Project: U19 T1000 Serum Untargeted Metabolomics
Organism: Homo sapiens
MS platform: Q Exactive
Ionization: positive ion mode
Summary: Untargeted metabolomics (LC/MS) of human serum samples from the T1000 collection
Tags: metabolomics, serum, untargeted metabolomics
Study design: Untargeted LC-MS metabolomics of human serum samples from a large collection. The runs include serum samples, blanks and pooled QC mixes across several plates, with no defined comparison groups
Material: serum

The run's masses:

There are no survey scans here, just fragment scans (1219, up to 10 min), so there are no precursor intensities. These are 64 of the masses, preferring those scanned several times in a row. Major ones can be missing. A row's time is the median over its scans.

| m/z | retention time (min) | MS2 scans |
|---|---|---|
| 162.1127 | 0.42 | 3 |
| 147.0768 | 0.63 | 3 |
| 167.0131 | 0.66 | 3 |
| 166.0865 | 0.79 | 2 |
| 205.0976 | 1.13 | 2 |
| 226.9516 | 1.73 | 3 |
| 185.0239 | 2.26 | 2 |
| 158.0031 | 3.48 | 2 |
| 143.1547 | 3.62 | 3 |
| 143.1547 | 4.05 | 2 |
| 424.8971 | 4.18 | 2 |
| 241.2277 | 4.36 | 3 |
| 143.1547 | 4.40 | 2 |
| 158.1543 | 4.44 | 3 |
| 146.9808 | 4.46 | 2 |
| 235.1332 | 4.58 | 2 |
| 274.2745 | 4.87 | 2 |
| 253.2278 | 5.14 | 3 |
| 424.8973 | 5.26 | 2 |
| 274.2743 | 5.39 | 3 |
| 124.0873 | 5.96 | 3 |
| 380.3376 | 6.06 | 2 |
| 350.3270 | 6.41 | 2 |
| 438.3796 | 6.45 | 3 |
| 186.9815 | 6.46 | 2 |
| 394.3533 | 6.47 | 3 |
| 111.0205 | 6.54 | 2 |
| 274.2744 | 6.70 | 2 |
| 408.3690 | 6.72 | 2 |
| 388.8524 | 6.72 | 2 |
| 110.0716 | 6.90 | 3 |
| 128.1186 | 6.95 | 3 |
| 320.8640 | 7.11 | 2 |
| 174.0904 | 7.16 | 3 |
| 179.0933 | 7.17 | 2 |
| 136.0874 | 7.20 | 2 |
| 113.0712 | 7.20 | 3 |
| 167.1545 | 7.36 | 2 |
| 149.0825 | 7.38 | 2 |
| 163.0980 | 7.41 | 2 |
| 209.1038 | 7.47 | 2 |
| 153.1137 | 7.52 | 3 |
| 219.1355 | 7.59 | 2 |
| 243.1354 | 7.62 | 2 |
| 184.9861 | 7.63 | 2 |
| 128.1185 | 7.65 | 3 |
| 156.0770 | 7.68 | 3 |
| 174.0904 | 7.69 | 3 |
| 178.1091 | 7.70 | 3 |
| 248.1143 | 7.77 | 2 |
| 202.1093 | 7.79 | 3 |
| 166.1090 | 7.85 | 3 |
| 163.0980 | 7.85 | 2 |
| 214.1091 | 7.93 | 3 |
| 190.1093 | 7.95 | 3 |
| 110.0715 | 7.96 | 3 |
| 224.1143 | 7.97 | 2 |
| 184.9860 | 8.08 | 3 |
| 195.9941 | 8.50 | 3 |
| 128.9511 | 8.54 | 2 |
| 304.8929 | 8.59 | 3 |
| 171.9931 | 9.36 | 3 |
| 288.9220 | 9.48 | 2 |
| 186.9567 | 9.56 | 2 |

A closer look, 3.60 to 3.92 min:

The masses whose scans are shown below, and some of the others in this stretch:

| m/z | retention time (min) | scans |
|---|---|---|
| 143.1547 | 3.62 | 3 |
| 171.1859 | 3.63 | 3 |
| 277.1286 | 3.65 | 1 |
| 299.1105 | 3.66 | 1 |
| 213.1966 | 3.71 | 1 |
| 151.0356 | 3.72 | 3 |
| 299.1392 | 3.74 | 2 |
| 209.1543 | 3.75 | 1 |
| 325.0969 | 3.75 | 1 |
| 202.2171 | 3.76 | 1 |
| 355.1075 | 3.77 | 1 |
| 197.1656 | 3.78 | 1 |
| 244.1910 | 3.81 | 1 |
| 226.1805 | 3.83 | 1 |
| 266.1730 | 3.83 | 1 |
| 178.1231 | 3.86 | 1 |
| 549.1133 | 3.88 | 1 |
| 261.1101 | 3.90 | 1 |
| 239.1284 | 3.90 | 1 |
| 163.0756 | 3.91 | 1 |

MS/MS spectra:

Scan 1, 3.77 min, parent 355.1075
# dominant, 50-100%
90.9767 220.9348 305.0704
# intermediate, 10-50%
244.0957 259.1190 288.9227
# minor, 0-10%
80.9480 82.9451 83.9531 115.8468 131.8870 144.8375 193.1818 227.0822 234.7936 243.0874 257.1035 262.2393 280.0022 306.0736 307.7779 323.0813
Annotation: Composition C14H19N4O5S+; not identified further. A better scan would help confirm this. Some main peaks are unassigned, so the spectrum may be mixed.

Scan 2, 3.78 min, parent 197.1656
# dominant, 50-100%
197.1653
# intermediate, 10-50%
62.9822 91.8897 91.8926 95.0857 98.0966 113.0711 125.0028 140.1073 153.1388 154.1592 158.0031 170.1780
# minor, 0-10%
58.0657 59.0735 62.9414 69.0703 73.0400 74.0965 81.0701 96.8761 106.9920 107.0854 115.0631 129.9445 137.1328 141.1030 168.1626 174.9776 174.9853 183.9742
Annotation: Ion formula probably C11H21N2O+.
Assigned peaks:
197.1653 precursor
154.1592 C10H20N+
153.1388 C9H17N2+
141.1030 C7H13N2O+
140.1073 C8H14NO+
137.1328 C10H17+
113.0711 C5H9N2O+
107.0854 C8H11+
98.0966 C6H12N+
95.0857 C7H11+
81.0701 C6H9+
74.0965 C4H12N+
73.0400 C2H5N2O+
69.0703 C5H9+
58.0657 C3H8N+
Possible structures for C11H20N2O [M+H]+ (probability):
CC(C)=CCCC(C)=CCNC(N)=O (in silico): 0.15
other: 0.85

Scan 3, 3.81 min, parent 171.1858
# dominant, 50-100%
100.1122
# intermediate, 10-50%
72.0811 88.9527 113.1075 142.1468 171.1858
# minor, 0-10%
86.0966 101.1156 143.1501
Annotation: Ion C10H23N2+, likely [M+H]+ of C10H22N2; structure open.
Assigned peaks:
171.1858 precursor
113.1075 C6H13N2+
100.1122 C6H14N+
86.0966 C5H12N+
72.0811 C4H10N+
Possible structures for C10H22N2 [M+H]+ (probability):
N,N,N',N'-tetraethylethene-1,2-diamine, CCN(C=CN(CC)CC)CC: 0.17
other: 0.83

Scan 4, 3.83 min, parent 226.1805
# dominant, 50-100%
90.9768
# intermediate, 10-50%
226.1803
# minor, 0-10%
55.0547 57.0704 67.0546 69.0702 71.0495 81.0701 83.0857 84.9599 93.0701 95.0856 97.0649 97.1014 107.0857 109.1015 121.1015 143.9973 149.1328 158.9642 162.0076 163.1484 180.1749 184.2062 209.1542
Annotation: Ion formula probably C13H24NO2+. Some main peaks are unassigned, so the spectrum may be mixed.

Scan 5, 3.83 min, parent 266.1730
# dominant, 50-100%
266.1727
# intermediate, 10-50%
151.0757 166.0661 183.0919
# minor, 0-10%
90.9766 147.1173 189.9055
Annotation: Composition C13H25NNaO3+; not identified further. This ion alone may not settle the call.

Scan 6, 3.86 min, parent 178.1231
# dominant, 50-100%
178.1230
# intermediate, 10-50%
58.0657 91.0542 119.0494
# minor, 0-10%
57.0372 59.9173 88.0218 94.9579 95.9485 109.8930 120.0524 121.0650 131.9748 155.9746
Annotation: Composition C11H16NO+; not identified further. A better scan would help confirm this.
Assigned peaks:
178.1230 precursor
121.0650 C8H9O+
119.0494 C8H7O+
91.0542 C7H7+
58.0657 C3H8N+

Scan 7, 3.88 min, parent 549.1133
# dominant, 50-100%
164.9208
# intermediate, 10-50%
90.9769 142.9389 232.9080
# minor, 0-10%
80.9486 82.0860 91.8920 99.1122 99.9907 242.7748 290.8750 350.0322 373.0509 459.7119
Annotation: Likely inorganic or metal-containing ion.

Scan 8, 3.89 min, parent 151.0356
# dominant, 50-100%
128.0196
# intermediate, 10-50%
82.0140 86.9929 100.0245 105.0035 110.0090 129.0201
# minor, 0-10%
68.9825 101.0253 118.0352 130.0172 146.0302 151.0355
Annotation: Likely magnesium adduct ion: MgC5H7N2O2+.

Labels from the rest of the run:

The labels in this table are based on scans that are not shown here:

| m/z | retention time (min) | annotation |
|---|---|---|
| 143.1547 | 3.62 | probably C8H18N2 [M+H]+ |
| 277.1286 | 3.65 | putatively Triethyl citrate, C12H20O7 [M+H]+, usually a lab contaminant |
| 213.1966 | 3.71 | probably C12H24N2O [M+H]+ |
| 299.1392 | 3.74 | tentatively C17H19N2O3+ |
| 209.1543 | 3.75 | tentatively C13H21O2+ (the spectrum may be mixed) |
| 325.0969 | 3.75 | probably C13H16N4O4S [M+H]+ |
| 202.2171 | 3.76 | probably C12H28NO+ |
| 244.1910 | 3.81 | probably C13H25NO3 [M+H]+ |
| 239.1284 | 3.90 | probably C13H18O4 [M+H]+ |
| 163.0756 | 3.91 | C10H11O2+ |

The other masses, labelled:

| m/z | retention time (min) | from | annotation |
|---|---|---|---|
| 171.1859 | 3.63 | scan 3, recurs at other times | probably C10H22N2 [M+H]+ (perhaps background, or a peak's tail) |
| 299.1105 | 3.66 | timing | probably [M+Na]+ of the molecule that gives 277.1286 (putatively Triethyl citrate), usually a lab contaminant |
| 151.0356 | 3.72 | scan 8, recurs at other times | probably a magnesium adduct ion (perhaps background, or a peak's tail) |
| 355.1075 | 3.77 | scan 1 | probably C14H19N4O5S+ (the spectrum may be mixed) |
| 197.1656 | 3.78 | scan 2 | tentatively C11H21N2O+ |
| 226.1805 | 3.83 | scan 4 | tentatively C13H24NO2+ (the spectrum may be mixed) |
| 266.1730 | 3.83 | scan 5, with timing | probably [M+Na]+ of the molecule that gives 244.1910 (C13H25NO3) |
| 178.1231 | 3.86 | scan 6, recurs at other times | probably C11H16NO+ (perhaps background, or a peak's tail) |
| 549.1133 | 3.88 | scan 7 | probably an inorganic or metal-containing ion |
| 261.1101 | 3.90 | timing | probably [M+Na]+ of the molecule that gives 239.1284 (C13H18O4) |

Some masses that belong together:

- At 3.65 min, 2 masses probably come from one molecule, putatively Triethyl citrate (C12H20O7), usually a lab contaminant: 277.1286 [M+H]+ and 299.1105 [M+Na]+.
- At 3.81 min, 2 masses probably come from one molecule, C13H25NO3: 244.1910 [M+H]+ and 266.1730 [M+Na]+.
- At 3.90 min, 2 masses probably come from one molecule, C13H18O4: 239.1284 [M+H]+ and 261.1101 [M+Na]+.